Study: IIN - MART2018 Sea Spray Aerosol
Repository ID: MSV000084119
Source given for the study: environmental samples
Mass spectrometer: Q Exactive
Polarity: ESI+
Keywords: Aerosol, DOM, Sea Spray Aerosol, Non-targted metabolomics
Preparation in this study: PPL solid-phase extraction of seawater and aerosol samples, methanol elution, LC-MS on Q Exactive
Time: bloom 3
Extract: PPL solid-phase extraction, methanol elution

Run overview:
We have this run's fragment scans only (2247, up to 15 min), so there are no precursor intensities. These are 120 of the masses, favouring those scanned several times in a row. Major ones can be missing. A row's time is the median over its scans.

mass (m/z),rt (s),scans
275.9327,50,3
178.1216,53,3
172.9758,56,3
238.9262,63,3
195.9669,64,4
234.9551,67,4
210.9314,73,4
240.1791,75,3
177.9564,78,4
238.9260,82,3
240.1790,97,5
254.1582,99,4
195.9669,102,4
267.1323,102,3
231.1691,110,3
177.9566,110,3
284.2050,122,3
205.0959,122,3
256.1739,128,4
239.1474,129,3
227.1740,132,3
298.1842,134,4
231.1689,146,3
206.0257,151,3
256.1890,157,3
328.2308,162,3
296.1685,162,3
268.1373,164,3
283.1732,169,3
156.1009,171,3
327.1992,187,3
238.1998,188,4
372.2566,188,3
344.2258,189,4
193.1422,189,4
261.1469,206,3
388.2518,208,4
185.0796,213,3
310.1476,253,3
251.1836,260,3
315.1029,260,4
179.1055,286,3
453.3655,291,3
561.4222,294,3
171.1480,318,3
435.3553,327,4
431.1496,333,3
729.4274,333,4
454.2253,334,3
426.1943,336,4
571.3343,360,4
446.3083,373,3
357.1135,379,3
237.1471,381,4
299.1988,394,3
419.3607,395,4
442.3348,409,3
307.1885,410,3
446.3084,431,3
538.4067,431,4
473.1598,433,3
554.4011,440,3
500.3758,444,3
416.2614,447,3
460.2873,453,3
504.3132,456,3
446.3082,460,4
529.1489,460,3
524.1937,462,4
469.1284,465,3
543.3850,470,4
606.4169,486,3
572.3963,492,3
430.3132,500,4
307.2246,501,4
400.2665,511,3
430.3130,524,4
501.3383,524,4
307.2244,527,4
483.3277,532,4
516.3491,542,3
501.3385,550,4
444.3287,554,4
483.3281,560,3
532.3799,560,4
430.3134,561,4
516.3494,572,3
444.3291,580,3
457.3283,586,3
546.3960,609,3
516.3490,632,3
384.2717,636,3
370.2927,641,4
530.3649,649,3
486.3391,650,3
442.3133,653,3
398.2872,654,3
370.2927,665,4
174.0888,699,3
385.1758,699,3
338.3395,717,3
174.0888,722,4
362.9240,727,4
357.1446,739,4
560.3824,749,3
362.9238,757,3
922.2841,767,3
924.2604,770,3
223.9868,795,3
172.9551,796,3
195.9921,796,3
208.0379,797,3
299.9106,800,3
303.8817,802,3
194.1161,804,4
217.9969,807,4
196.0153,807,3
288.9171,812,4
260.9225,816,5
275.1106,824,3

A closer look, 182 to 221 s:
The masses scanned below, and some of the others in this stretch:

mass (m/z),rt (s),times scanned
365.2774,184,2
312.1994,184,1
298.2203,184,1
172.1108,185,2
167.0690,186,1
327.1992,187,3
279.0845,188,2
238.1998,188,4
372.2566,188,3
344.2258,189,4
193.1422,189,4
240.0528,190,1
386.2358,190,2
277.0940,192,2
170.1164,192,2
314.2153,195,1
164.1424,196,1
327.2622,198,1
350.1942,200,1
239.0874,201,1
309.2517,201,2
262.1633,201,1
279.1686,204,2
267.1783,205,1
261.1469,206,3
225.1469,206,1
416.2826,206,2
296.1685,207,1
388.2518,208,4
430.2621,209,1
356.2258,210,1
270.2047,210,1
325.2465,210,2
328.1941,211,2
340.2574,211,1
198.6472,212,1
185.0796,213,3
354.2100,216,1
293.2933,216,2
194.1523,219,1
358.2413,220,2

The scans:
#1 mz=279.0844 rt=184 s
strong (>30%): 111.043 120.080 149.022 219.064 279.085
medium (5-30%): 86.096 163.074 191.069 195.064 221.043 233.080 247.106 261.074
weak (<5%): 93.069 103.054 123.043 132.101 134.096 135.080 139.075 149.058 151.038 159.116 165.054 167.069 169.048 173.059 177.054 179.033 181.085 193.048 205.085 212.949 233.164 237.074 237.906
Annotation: Neutral losses: H2O to 261.074, C2H4O2 to 219.064. By mass alone: 120.080 C8H10N+, 111.043 C6H7O2+, 86.096 C5H12N+.

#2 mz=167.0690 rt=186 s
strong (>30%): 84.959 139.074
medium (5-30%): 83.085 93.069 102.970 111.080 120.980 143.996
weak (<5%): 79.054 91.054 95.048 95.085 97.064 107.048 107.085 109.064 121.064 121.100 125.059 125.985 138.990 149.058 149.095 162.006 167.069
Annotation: Composition C9H11O3+; not identified further. Much of the strong signal is not assigned to this ion.

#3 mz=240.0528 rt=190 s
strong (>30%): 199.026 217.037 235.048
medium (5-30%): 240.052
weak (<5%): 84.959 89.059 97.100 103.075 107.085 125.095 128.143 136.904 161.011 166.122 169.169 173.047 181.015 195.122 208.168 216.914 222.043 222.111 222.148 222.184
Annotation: Likely metal adduct ion. Confidence 0.58.

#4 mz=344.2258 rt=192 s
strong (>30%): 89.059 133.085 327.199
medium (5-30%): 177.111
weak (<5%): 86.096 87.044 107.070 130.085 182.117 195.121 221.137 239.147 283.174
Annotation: [M+NH4]+ of C14H30O8: heptaethylene glycol, OCCOCCOCCOCCOCCOCCOCCO. Confidence 0.96.
Structure candidates for C14H30O8 [M+NH4]+, most likely first: heptaethylene glycol, OCCOCCOCCOCCOCCOCCOCCO: 0.96 | something else: 0.04
Assigned peaks: 327.199 C14H31O8+ loss of NH3 | 283.174 C12H27O7+ loss of C2H7NO | 177.111 C8H17O4+ | 133.085 C6H13O3+ | 89.059 C4H9O2+

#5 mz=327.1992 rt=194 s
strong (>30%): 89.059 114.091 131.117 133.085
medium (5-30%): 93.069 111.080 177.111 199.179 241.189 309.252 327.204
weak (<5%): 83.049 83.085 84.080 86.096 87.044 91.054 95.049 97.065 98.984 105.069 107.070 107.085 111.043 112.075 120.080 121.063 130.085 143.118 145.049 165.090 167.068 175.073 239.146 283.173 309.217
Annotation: Elutes with scan 4, and together they fit one molecule, C14H30O8, as [M+NH4]+ there and [M+H]+ here. [M+H]+ of C14H30O8; best candidate, uncertain: heptaethylene glycol, OCCOCCOCCOCCOCCOCCOCCO. Confidence 0.61. Likely class: Organooxygen compounds.
Structure candidates for C14H30O8 [M+H]+, most likely first: heptaethylene glycol, OCCOCCOCCOCCOCCOCCOCCO: 0.61 | something else: 0.39
Assigned peaks: 177.111 C8H17O4+ | 133.085 C6H13O3+ | 111.080 C7H11O+ | 93.069 C7H9+ | 89.059 C4H9O2+

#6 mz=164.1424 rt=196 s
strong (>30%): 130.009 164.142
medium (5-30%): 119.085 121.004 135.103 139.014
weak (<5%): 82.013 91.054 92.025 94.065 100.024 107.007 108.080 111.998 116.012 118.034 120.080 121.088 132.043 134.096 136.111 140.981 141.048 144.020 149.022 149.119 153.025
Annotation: Best ion formula, uncertain: C11H18N+.

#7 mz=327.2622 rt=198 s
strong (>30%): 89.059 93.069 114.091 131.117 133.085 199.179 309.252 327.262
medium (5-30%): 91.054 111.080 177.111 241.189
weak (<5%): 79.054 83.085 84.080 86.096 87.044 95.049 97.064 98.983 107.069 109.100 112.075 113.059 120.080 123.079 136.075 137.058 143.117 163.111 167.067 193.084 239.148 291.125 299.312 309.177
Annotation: Ion C18H35N2O3+, likely [M+H]+ of C18H34N2O3; structure open. Confidence 0.76.
Assigned peaks: 327.262 C18H35N2O3+ precursor | 309.252 C18H33N2O2+ loss of H2O | 241.189 C13H25N2O2+ loss of C5H10O | 199.179 C11H23N2O+ | 131.117 C6H15N2O+ | 114.091 C6H12NO+ | 111.080 C7H11O+ | 95.049 C6H7O+ | 93.069 C7H9+ | 91.054 C7H7+ | 84.080 C5H10N+

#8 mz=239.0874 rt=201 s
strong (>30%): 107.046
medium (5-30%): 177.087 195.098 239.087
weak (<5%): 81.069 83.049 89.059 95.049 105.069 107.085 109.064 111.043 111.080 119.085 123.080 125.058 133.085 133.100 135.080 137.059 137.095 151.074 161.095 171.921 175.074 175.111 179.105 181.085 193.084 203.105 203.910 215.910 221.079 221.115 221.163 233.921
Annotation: Ion C10H16NaO5+, likely [M+Na]+ of C10H16O5; structure open. Confidence 0.81.
Assigned peaks: 239.087 C10H16NaO5+ precursor | 195.098 C9H16NaO3+ loss of CO2 | 177.087 C9H14NaO2+ loss of CH2O3 | 107.046 C5H8NaO+ | 89.059 C4H9O2+

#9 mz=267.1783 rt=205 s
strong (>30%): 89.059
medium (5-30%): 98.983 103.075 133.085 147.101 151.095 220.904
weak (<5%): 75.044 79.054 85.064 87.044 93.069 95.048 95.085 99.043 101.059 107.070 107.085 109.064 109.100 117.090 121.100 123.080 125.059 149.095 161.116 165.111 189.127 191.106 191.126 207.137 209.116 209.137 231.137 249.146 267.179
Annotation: Ion C12H27O6+, likely [M+H]+ of C12H26O6; structure open. Confidence 0.89.
Assigned peaks: 267.179 C12H27O6+ precursor | 151.095 C6H15O4+ | 147.101 C7H15O3+ | 133.085 C6H13O3+ | 107.070 C4H11O3+ | 103.075 C5H11O2+ | 89.059 C4H9O2+ | 87.044 C4H7O2+

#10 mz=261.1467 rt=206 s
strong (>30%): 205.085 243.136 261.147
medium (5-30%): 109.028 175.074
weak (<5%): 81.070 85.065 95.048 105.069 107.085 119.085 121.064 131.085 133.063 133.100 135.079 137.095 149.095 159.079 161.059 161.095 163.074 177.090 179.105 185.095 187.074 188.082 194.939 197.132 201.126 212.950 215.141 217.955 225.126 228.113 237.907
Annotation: Composition C16H21O3+; not identified further. Confidence 1.00.
Assigned peaks: 261.147 C16H21O3+ precursor | 243.136 C16H19O2+ loss of H2O | 205.085 C12H13O3+ loss of C4H8 | 177.090 C11H13O2+ loss of C5H8O | 175.074 C11H11O2+ loss of C5H10O | 163.074 C10H11O2+ loss of C6H10O | 161.095 C11H13O+ | 133.100 C10H13+ | 109.028 C6H5O2+ | 95.048 C6H7O+

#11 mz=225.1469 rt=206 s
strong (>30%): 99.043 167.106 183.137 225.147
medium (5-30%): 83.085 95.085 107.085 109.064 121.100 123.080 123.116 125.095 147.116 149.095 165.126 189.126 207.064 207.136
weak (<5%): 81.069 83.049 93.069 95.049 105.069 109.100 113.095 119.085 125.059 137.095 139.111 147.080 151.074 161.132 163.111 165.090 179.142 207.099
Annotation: Composition C13H21O3+; not identified further. Confidence 1.00.
Assigned peaks: 225.147 C13H21O3+ precursor | 207.136 C13H19O2+ loss of H2O | 189.126 C13H17O+ loss of 2 H2O | 183.137 C11H19O2+ loss of C2H2O | 167.106 C10H15O2+ loss of C3H6O | 165.126 C11H17O+ loss of C2H4O2 | 165.090 C10H13O2+ loss of C3H8O | 151.074 C9H11O2+ loss of C4H10O | 149.095 C10H13O+ loss of C3H8O2 | 147.116 C11H15+ loss of C2H6O3 | 125.095 C8H13O+ | 123.116 C9H15+ | 123.080 C8H11O+ | 121.100 C9H13+ | 119.085 C9H11+ | 113.095 C7H13O+ | 109.064 C7H9O+ | 107.085 C8H11+ | 105.069 C8H9+ | 99.043 C5H7O2+ | 95.085 C7H11+ | 83.085 C6H11+ | 81.069 C6H9+

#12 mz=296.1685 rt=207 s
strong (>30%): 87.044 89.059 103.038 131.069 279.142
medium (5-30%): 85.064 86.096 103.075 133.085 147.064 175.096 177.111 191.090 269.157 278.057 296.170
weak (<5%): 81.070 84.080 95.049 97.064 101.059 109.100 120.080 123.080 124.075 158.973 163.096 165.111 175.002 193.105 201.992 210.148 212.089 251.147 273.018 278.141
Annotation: Composition C12H26NO7+; not identified further. Confidence 0.91.
Assigned peaks: 296.170 C12H26NO7+ precursor | 279.142 C12H23O7+ loss of NH3 | 269.157 C11H25O7+ loss of HCN | 251.147 C11H23O6+ loss of CH3NO | 191.090 C8H15O5+ | 177.111 C8H17O4+ | 175.096 C8H15O4+ | 165.111 C7H17O4+ | 147.064 C6H11O4+ | 133.085 C6H13O3+ | 131.069 C6H11O3+ | 103.075 C5H11O2+ | 103.038 C4H7O3+ | 89.059 C4H9O2+ | 87.044 C4H7O2+ | 85.064 C5H9O+

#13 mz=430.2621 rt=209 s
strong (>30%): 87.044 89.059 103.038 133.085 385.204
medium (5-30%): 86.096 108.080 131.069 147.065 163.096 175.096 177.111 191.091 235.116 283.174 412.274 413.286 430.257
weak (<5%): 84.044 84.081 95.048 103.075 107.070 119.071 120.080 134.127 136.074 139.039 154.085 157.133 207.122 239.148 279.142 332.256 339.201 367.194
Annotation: Ion C18H40NO10+, likely [M+NH4]+ of C18H36O10; structure open. Confidence 0.92.
Structure candidates for C18H36O10 [M+NH4]+, most likely first: CCOC(=O)COCCOCCOCCOCCOCCOCCOCCO: 0.35 | COC(=O)CCOCCOCCOCCOCCOCCOCCOCCO: 0.13 | something else: 0.52
Assigned peaks: 430.257 C18H40NO10+ precursor | 385.204 C16H33O10+ loss of C2H7N | 367.194 C16H31O9+ | 283.174 C12H27O7+ | 235.116 C10H19O6+ | 177.111 C8H17O4+ | 175.096 C8H15O4+ | 163.096 C7H15O4+ | 147.065 C6H11O4+ | 133.085 C6H13O3+ | 131.069 C6H11O3+ | 107.070 C4H11O3+ | 103.038 C4H7O3+ | 95.048 C6H7O+ | 89.059 C4H9O2+ | 87.044 C4H7O2+

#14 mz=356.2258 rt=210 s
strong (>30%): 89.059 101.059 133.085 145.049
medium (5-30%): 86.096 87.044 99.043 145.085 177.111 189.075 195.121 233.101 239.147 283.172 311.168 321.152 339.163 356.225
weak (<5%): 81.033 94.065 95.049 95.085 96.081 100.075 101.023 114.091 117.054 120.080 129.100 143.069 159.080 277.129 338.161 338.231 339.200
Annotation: Ion C15H34NO8+, likely [M+NH4]+ of C15H30O8; structure open. Confidence 0.79.
Structure candidates for C15H30O8 [M+NH4]+, most likely first: CCOC(=O)CCOCCOCCOCCOCCOCCO: 0.11 | something else: 0.89
Assigned peaks: 356.225 C15H34NO8+ precursor | 311.168 C13H27O8+ loss of C2H7N | 283.172 C12H27O7+ loss of C3H7NO | 239.147 C10H23O6+ | 195.121 C8H19O5+ | 189.075 C8H13O5+ | 177.111 C8H17O4+ | 145.085 C7H13O3+ | 145.049 C6H9O4+ | 133.085 C6H13O3+ | 101.059 C5H9O2+ | 99.043 C5H7O2+ | 89.059 C4H9O2+ | 87.044 C4H7O2+

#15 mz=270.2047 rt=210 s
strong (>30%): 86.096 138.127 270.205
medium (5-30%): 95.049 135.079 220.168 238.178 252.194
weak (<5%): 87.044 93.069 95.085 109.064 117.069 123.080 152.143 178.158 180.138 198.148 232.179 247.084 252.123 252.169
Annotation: Composition C15H28NO3+; not identified further. Confidence 0.98.
Assigned peaks: 270.205 C15H28NO3+ precursor | 252.194 C15H26NO2+ loss of H2O | 238.178 C14H24NO2+ loss of CH4O | 220.168 C14H22NO+ | 138.127 C9H16N+ | 135.079 C9H11O+ | 95.049 C6H7O+ | 86.096 C5H12N+

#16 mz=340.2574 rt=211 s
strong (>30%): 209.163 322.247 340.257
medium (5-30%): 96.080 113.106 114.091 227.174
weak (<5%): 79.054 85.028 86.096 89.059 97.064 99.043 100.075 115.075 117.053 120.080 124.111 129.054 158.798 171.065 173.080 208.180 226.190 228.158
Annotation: Composition C18H34N3O3+; not identified further. Confidence 0.99.
Assigned peaks: 340.257 C18H34N3O3+ precursor | 322.247 C18H32N3O2+ loss of H2O | 227.174 C12H23N2O2+ | 226.190 C12H24N3O+ | 209.163 C12H21N2O+ | 114.091 C6H12NO+ | 113.106 C6H13N2+ | 96.080 C6H10N+ | 86.096 C5H12N+

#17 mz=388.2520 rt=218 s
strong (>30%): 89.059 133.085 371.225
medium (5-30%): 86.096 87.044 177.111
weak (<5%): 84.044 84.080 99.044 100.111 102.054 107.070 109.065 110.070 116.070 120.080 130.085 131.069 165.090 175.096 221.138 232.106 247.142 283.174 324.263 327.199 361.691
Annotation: [M+NH4]+ of C16H34O9: Octaethylene glycol, OCCOCCOCCOCCOCCOCCOCCOCCO. Confidence 0.90. Likely class: Organooxygen compounds.
Structure candidates for C16H34O9 [M+NH4]+, most likely first: Octaethylene glycol, OCCOCCOCCOCCOCCOCCOCCOCCO: 0.90 | something else: 0.10
Assigned peaks: 371.225 C16H35O9+ loss of NH3 | 283.174 C12H27O7+ | 177.111 C8H17O4+ | 133.085 C6H13O3+ | 89.059 C4H9O2+ | 87.044 C4H7O2+

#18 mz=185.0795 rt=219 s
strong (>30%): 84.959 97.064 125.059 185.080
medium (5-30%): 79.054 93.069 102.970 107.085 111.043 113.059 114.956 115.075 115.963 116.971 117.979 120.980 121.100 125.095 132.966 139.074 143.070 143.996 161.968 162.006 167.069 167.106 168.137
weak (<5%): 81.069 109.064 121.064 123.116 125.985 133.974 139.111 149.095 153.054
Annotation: Composition C9H13O4+; not identified further. Confidence 0.99.
Assigned peaks: 185.080 C9H13O4+ precursor | 167.069 C9H11O3+ loss of H2O | 153.054 C8H9O3+ loss of CH4O | 143.070 C7H11O3+ loss of C2H2O | 139.074 C8H11O2+ loss of CH2O2 | 125.059 C7H9O2+ loss of C2H4O2 | 121.064 C8H9O+ loss of CH2O2 + H2O | 115.075 C6H11O2+ loss of C3H2O2 | 113.059 C6H9O2+ loss of C3H4O2 | 111.043 C6H7O2+ loss of C3H6O2 | 107.085 C8H11+ loss of CH2O4 | 97.064 C6H9O+ loss of C3H4O3 | 93.069 C7H9+ loss of C2H4O4 | 81.069 C6H9+ | 79.054 C6H7+

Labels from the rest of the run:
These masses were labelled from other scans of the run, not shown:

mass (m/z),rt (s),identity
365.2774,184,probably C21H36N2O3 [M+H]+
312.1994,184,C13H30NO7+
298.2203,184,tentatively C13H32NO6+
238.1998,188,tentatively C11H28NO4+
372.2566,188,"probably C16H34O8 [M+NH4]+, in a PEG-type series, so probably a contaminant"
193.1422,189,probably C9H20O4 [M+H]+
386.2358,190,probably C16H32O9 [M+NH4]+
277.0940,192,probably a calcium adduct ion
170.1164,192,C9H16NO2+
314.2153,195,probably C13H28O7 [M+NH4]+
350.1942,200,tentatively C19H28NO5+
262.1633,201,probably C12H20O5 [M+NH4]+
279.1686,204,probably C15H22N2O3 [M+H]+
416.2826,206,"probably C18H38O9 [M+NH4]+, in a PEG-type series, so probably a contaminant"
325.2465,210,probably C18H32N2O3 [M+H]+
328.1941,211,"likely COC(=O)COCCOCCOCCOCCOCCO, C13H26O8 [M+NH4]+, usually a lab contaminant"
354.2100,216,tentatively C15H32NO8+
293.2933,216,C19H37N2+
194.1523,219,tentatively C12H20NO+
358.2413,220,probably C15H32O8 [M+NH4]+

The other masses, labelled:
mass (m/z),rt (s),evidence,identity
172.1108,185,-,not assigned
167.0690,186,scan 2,probably C9H11O3+ (the spectrum may be mixed)
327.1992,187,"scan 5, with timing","probably [M+H]+ of the molecule that gives 344.2258 (heptaethylene glycol), usually a lab contaminant"
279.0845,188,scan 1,not assigned
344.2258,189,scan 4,"heptaethylene glycol, C14H30O8 [M+NH4]+, usually a lab contaminant"
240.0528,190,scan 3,probably a metal adduct ion
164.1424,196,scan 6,tentatively C11H18N+
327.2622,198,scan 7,probably C18H34N2O3 [M+H]+
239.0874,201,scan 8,probably C10H16O5 [M+Na]+
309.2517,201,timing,probably [M+H-H2O]+ of the molecule that gives 327.2622 (C18H34N2O3)
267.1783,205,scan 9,probably C12H26O6 [M+H]+
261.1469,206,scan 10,C16H21O3+
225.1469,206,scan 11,C13H21O3+
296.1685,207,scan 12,C12H26NO7+
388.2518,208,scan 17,"Octaethylene glycol, C16H34O9 [M+NH4]+, usually a lab contaminant"
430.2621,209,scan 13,probably C18H36O10 [M+NH4]+
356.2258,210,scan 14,probably C15H30O8 [M+NH4]+
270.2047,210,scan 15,C15H28NO3+
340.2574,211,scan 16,C18H34N3O3+
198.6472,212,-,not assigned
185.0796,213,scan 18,C9H13O4+

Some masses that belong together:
- At 189 s, 2 masses probably come from one molecule, heptaethylene glycol (C14H30O8), usually a lab contaminant: 344.2258 [M+NH4]+ and 327.1992 [M+H]+.
- At 198 s, 2 masses probably come from one molecule, C18H34N2O3: 327.2622 [M+H]+ and 309.2517 [M+H-H2O]+.